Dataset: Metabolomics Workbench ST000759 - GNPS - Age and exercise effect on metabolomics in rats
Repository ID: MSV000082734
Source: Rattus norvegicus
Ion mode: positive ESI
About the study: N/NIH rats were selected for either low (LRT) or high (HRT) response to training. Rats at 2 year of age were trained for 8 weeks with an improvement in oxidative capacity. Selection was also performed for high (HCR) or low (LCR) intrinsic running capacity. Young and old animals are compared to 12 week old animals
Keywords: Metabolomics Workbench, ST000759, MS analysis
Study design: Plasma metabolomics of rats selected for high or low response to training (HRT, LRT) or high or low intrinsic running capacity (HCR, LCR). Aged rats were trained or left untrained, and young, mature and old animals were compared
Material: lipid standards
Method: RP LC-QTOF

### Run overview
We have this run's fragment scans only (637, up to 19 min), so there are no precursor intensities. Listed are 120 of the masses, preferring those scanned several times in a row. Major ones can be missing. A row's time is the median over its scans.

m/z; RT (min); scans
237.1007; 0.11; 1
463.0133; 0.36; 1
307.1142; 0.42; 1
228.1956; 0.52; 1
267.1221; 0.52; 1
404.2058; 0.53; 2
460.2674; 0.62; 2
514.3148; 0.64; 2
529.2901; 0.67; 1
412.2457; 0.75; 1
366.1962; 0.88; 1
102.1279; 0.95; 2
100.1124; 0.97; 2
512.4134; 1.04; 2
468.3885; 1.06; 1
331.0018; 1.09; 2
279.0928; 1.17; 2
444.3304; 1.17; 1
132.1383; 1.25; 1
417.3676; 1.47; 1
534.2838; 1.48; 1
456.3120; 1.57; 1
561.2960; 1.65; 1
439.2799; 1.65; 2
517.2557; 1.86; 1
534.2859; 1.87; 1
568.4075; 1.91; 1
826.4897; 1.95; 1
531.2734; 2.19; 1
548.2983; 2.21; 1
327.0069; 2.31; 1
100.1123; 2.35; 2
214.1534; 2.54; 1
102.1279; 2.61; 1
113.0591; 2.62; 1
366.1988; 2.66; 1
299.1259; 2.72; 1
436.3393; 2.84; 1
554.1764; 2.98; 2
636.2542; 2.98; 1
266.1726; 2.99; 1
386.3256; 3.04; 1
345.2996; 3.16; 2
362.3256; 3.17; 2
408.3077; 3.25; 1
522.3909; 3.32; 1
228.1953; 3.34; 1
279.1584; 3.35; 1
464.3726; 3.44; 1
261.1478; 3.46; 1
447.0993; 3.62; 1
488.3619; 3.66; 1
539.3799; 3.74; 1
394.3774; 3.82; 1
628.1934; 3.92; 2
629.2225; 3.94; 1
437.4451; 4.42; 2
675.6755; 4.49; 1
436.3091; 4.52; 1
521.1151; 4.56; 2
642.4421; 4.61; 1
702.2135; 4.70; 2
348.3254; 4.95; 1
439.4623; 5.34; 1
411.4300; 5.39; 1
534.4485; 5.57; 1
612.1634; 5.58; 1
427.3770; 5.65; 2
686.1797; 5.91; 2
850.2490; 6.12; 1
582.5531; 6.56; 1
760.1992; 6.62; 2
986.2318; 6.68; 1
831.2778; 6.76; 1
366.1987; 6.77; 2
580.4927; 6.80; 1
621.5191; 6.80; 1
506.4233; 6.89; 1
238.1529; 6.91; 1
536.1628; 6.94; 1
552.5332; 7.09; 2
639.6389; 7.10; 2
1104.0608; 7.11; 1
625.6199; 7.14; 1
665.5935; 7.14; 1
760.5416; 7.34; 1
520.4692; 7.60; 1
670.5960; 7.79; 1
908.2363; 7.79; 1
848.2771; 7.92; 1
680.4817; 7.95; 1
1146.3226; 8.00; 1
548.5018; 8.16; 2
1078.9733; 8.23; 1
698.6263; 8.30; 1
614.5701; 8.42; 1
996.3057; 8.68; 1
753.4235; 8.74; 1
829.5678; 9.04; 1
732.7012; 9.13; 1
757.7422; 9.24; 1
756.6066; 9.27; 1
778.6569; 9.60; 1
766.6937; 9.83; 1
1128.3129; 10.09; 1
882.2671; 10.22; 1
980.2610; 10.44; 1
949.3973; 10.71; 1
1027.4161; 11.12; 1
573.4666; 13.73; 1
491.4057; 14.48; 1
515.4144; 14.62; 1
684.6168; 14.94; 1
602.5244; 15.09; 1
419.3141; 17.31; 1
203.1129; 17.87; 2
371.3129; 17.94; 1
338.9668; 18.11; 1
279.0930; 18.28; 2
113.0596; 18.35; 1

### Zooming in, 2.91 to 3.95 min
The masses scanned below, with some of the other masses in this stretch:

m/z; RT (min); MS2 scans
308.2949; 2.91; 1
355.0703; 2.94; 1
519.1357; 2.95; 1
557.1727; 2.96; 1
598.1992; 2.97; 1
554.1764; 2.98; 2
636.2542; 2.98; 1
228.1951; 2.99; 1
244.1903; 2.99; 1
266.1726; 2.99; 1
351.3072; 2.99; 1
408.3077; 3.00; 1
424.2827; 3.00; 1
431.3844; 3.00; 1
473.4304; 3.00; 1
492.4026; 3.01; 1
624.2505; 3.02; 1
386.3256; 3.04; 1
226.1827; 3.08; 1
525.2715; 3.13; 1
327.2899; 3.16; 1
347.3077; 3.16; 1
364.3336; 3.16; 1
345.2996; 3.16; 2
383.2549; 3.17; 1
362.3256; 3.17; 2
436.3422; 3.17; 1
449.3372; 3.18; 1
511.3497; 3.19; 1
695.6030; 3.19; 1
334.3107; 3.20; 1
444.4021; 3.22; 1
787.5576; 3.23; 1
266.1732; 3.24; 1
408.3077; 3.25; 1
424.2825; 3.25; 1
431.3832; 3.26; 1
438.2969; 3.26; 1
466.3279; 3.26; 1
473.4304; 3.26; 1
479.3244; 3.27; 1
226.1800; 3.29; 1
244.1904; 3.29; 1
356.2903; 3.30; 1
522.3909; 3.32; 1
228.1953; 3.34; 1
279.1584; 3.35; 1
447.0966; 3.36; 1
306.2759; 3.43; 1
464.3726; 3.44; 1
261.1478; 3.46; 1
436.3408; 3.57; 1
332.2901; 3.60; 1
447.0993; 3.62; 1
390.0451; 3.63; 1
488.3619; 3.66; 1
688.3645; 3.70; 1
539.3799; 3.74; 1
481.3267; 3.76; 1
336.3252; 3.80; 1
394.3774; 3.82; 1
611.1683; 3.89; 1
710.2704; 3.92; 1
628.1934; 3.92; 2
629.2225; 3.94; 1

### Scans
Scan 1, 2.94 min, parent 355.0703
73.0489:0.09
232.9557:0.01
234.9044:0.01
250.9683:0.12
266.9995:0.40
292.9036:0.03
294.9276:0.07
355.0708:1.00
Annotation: Reads as siloxane background ion.

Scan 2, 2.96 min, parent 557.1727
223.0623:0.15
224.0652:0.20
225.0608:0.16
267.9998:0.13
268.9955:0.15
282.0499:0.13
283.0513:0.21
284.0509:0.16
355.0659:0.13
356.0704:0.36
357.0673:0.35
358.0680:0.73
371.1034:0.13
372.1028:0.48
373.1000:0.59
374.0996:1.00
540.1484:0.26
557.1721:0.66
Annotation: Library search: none. Formula candidates: C22H29N4O13+ 0.18; C25H30N2NaO11+ 0.08. Losses from the precursor: NH3 to 540.1484.

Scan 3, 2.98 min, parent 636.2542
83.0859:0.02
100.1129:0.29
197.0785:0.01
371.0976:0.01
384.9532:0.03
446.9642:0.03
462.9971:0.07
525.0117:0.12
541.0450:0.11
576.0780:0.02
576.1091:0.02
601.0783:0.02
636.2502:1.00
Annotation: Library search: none. Formula: undetermined. Low-mass fragments fit 100.1129 C6H14N+, 83.0859 C6H11+.

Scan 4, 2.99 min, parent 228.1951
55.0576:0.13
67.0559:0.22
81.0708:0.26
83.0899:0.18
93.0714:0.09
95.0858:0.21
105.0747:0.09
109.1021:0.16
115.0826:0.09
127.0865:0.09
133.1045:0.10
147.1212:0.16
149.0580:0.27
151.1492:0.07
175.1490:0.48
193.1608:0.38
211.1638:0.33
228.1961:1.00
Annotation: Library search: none. Formula: undetermined. Low-mass fragments fit 151.1492 C11H19+, 109.1021 C8H13+, 95.0858 C7H11+, 81.0708 C6H9+.

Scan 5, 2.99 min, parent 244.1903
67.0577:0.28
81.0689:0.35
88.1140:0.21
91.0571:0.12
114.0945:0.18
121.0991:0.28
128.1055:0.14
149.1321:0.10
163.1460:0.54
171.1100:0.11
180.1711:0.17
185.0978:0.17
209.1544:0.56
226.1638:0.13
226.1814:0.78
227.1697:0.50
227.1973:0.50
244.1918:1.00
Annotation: Likely formula C13H25NO3 ([M+H]+, ion C13H26NO3+).

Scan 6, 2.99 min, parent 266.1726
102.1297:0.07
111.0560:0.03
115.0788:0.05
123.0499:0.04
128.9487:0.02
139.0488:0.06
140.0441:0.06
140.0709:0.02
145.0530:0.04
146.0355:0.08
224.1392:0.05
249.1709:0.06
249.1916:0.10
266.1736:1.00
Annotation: Comes out with scan 5, and the two masses fit one molecule, C13H25NO3, as [M+H]+ there and [M+Na]+ here. That would make the ion C13H25NNaO3+.

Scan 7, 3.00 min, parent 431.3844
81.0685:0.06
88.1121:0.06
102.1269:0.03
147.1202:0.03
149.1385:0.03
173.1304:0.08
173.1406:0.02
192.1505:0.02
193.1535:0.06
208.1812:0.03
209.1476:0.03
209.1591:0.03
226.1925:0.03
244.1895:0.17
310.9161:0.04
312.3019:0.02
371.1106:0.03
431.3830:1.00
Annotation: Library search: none. Formula: undetermined. Low-mass fragments fit 102.1269 C6H16N+, 88.1121 C5H14N+.

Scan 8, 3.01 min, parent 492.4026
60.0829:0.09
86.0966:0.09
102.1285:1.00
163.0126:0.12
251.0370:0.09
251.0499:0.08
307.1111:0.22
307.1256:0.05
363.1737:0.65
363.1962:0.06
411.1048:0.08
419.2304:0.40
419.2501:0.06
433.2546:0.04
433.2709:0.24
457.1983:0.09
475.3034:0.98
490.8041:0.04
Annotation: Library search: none. Formula: undetermined. Low-mass fragments fit 102.1285 C6H16N+, 86.0966 C5H12N+.

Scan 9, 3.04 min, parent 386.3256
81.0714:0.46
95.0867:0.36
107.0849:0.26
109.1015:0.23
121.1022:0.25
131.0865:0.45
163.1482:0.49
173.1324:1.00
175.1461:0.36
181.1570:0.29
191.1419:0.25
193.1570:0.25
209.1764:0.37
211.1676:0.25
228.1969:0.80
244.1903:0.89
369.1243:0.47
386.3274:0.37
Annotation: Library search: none. Formula candidates: C22H44NO4+ 0.80. If C22H44NO4+: assigned product ions: 244.1903 C13H26NO3+, 228.1969 C13H26NO2+, 173.1324 C13H17+, 163.1482 C12H19+, 131.0865 C10H11+, 121.1022 C9H13+, 109.1015 C8H13+, 107.0849 C8H11+, 95.0867 C7H11+.

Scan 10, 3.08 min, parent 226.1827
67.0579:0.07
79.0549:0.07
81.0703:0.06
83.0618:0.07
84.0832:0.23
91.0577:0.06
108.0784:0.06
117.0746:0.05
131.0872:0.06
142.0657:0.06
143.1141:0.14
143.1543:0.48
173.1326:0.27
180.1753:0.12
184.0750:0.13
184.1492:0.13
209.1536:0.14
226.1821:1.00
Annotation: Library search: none. Formula: undetermined. Low-mass fragments fit 79.0549 C6H7+.

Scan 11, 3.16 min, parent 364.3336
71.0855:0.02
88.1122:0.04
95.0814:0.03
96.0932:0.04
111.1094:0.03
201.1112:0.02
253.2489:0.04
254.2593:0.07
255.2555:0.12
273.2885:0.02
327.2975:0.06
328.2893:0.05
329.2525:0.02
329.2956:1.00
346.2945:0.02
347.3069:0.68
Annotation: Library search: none. Formula candidates: C22H42N3O+ 0.68. The first would be C22H41N3O as [M+H]+. If C22H42N3O+: assigned ions: 347.3069 C22H39N2O+, 329.2956 C22H37N2+, 254.2593 C15H32N3+, 88.1122 C5H14N+. Losses from the precursor: NH3 to 347.3069.

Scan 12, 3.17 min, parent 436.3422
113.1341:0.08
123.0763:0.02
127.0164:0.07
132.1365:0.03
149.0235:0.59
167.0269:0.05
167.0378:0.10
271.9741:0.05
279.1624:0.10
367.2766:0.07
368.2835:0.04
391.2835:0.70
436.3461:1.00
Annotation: Ion formula probably C26H46NO4+. This spectrum alone may not be enough to confirm it.
Peaks: 149.0235 C8H5O3+ | 391.2835 C24H39O4+ (loss of C2H7N) | 436.3461 precursor

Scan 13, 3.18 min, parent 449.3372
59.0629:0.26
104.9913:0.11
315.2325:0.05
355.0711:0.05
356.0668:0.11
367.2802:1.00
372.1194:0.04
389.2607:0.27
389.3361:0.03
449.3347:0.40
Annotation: The ion is C26H45N2O4+. Another ion of the same compound would help confirm this. Some main peaks are unassigned, so the spectrum may be mixed.

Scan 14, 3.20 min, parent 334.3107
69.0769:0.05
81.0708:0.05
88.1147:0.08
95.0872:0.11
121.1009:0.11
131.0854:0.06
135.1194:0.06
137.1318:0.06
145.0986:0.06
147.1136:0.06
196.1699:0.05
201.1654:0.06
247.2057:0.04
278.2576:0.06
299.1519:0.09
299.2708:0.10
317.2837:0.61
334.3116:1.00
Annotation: The ion is C22H40NO+.
Peaks: 81.0708 C6H9+ | 121.1009 C9H13+ | 131.0854 C10H11+ | 137.1318 C10H17+ | 196.1699 C12H22NO+ | 247.2057 C17H27O+ (loss of C5H13N) | 317.2837 C22H37O+ (loss of NH3) | 334.3116 precursor

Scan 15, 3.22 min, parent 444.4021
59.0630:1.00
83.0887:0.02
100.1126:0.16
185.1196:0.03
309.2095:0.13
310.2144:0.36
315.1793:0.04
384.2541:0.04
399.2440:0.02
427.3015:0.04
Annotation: Ion formula probably C26H54NO4+. This spectrum alone may not be enough to confirm it.

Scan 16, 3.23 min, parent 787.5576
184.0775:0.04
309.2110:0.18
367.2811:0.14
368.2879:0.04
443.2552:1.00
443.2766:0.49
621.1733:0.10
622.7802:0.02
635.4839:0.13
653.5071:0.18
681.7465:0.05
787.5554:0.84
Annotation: Tentatively the lipid PS O-36:4 (C42H76NO9P, [M+NH4]+).
Peaks: 367.2811 C17H39N2O6+ | 787.5554 precursor

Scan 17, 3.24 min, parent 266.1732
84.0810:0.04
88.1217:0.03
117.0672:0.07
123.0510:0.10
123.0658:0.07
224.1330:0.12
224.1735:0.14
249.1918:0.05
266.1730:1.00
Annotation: The ion is C13H25NNaO3+. Another ion of the same compound would help confirm this.
Peaks: 84.0810 C5H10N+ | 266.1730 precursor

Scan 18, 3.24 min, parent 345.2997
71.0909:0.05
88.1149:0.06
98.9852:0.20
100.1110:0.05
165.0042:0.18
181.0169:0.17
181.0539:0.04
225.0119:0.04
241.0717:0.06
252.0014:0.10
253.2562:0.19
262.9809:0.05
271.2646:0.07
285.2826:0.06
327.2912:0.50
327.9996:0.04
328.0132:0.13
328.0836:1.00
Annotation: The ion is C20H41O4+. This scan alone may not settle the call. Some main peaks are unassigned, so the spectrum may be mixed.

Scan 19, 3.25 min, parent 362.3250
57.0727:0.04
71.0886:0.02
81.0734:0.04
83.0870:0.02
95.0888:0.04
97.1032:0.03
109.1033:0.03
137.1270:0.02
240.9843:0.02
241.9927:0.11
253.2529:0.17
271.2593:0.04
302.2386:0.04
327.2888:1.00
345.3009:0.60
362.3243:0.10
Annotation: Tentatively the lipid MG 17:0 (C20H40O4, [M+NH4]+). Another ion of the same compound would help confirm this.
Peaks: 253.2529 C17H33O+ | 327.2888 C20H39O3+ (loss of H2O + NH3) | 345.3009 C20H41O4+ (loss of NH3) | 362.3243 precursor

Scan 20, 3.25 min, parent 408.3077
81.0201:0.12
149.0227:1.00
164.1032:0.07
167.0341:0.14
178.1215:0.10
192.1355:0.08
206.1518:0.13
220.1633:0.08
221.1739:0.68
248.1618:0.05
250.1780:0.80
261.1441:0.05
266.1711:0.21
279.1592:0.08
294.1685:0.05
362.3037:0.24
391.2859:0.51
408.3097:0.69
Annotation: The ion is C24H42NO4+. Class: Benzene and substituted derivatives.
Peaks: 149.0227 C8H5O3+ | 167.0341 C8H7O4+ | 221.1739 C11H25O4+ | 279.1592 C16H23O4+ | 294.1685 C16H24NO4+ | 362.3037 C23H40NO2+ (loss of CH2O2) | 391.2859 C24H39O4+ (loss of NH3) | 408.3097 precursor

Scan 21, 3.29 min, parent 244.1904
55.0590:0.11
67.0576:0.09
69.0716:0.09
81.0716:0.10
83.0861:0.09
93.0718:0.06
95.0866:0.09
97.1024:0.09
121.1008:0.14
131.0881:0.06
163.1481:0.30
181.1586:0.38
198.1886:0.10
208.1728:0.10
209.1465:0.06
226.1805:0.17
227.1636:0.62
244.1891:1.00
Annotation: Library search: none. Formula candidates: C13H26NO3+ 0.96. The first would be C13H25NO3 as [M+H]+. If C13H26NO3+: peaks explained: 227.1636 C13H23O3+, 226.1805 C13H24NO2+, 181.1586 C12H21O+, 163.1481 C12H19+, 121.1008 C9H13+, 97.1024 C7H13+, 95.0866 C7H11+, 83.0861 C6H11+. Losses from the precursor: H2O to 226.1805.

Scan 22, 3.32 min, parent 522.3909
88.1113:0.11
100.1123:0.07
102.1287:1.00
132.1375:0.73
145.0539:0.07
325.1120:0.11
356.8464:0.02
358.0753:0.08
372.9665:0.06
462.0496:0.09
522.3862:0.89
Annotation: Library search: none. Formula candidates: C27H57NO6P+ 0.47; C34H52NO3+ 0.20. Low-mass fragments fit 132.1375 C7H18NO+, 102.1287 C6H16N+, 100.1123 C6H14N+, 88.1113 C5H14N+.

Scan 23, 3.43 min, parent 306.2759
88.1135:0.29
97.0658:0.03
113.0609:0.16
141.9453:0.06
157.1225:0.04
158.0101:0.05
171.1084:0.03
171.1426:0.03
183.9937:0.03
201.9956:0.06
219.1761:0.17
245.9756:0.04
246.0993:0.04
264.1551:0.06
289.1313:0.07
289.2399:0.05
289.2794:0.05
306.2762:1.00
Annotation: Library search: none. Formula: undetermined. Low-mass fragments fit 97.0658 C6H9O+.

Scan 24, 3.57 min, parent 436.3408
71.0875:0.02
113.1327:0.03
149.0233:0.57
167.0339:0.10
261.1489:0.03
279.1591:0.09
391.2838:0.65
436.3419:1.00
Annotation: Likely formula C26H42O4 ([M+NH4]+, ion C26H46NO4+). Class: Benzene and substituted derivatives.
Peaks: 113.1327 C8H17+ | 149.0233 C8H5O3+ | 167.0339 C8H7O4+ | 279.1591 C16H23O4+ | 391.2838 C24H39O4+ (loss of C2H7N) | 436.3419 precursor

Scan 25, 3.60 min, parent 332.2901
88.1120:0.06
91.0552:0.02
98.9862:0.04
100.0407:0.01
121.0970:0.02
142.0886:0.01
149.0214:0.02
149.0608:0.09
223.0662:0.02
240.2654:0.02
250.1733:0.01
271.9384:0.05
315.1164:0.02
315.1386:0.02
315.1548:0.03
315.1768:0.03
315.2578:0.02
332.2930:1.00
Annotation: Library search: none. Formula: undetermined. Low-mass fragments fit 121.0970 C4H13N2O2+, 91.0552 C7H7+, 88.1120 C5H14N+. Commonly read as 91.0552 (benzyl or tropylium), though other structures fit.

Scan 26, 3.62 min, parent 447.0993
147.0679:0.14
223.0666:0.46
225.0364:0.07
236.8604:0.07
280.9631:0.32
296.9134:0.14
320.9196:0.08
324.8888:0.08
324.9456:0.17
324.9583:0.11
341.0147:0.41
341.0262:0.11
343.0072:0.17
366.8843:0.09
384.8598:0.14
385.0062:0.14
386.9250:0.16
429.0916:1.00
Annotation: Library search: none. Formula candidates: C15H19N4O12+ 0.27. Losses from the precursor: H2O to 429.0916.

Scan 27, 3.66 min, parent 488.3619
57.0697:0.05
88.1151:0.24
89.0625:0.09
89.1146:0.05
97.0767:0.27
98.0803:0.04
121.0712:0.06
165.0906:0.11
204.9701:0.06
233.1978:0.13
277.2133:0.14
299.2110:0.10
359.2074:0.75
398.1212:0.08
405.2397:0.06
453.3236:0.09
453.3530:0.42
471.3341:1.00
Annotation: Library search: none. Formula: undetermined. Low-mass fragments fit 97.0767 C5H9N2+, 57.0697 C4H9+.

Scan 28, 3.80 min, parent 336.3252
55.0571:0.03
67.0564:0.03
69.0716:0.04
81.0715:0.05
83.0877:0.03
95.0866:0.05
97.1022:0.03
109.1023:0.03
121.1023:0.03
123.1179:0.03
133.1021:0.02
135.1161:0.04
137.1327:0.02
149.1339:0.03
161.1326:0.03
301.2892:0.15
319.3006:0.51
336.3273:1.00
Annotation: The ion is C22H42NO+.
Peaks: 95.0866 C7H11+ | 97.1022 C7H13+ | 109.1023 C8H13+ | 121.1023 C9H13+ | 123.1179 C9H15+ | 133.1021 C10H13+ | 135.1161 C10H15+ | 137.1327 C10H17+ | 161.1326 C12H17+ | 301.2892 C22H37+ (loss of H2O + NH3) | 319.3006 C22H39O+ (loss of NH3) | 336.3273 precursor

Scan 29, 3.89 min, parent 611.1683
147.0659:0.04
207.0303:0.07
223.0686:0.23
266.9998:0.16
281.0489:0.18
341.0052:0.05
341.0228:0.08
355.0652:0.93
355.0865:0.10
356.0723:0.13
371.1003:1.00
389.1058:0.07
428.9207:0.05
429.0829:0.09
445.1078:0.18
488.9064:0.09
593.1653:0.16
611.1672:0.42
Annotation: Reads as siloxane background ion.

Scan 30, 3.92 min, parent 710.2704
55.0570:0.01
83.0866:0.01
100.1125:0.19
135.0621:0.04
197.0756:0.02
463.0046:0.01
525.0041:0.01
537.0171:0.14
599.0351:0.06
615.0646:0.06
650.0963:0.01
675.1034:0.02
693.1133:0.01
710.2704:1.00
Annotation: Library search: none. Formula: undetermined. Low-mass fragments fit 100.1125 C6H14N+, 83.0866 C6H11+.

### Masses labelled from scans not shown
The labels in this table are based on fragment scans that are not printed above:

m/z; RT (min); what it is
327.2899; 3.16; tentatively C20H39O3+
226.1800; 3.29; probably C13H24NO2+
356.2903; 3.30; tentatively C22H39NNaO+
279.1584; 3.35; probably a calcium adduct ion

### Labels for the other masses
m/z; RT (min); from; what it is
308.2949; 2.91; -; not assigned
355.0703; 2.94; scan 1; probably a siloxane background ion
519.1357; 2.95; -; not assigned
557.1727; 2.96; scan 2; not assigned
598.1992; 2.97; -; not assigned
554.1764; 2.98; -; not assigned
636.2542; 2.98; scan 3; not assigned
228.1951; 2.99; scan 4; not assigned
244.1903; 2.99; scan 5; probably C13H25NO3 [M+H]+
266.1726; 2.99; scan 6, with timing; probably [M+Na]+ of the molecule that gives 244.1903 (C13H25NO3)
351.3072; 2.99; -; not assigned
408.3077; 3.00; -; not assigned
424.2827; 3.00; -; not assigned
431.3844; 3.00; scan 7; not assigned
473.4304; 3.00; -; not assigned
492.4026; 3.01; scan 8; not assigned
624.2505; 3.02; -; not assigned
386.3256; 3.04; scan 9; not assigned
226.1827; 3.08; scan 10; not assigned
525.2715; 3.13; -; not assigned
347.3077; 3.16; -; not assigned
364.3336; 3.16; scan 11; not assigned
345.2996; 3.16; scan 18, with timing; probably [M+H]+ of the molecule that gives 362.3256 (tentatively MG 17:0)
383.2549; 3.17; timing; probably [M+K]+ of the molecule that gives 362.3256 (tentatively MG 17:0)
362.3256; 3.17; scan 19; tentatively MG 17:0, C20H40O4 [M+NH4]+
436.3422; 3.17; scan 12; tentatively C26H46NO4+
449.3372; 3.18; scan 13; probably C26H45N2O4+ (the spectrum may be mixed)
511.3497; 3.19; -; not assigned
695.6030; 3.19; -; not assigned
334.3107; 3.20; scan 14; C22H40NO+
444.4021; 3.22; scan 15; tentatively C26H54NO4+
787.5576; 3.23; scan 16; tentatively PS O-36:4, C42H76NO9P [M+NH4]+
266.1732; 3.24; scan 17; probably C13H25NNaO3+
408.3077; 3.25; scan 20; C24H42NO4+
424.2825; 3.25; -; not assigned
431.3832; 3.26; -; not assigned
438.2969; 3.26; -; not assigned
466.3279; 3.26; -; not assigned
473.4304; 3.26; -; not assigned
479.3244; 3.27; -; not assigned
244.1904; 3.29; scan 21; not assigned
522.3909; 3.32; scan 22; not assigned
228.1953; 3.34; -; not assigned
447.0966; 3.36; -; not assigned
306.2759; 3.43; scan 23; not assigned
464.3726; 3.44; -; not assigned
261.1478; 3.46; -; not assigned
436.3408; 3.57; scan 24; probably C26H42O4 [M+NH4]+
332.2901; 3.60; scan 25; not assigned
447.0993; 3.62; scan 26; not assigned
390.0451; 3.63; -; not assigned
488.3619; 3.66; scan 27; not assigned
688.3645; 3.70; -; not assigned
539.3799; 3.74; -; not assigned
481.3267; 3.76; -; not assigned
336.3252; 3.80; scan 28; C22H42NO+
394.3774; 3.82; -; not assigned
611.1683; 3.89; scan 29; probably a siloxane background ion
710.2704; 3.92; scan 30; not assigned
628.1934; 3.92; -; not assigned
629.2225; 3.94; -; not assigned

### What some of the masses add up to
- At 2.99 min, 2 masses probably come from one molecule, C13H25NO3: 244.1903 [M+H]+ and 266.1726 [M+Na]+.
- At 3.17 min, 3 masses probably come from one molecule, tentatively MG 17:0 (C20H40O4): 362.3256 [M+NH4]+, 345.2996 [M+H]+ and 383.2549 [M+K]+.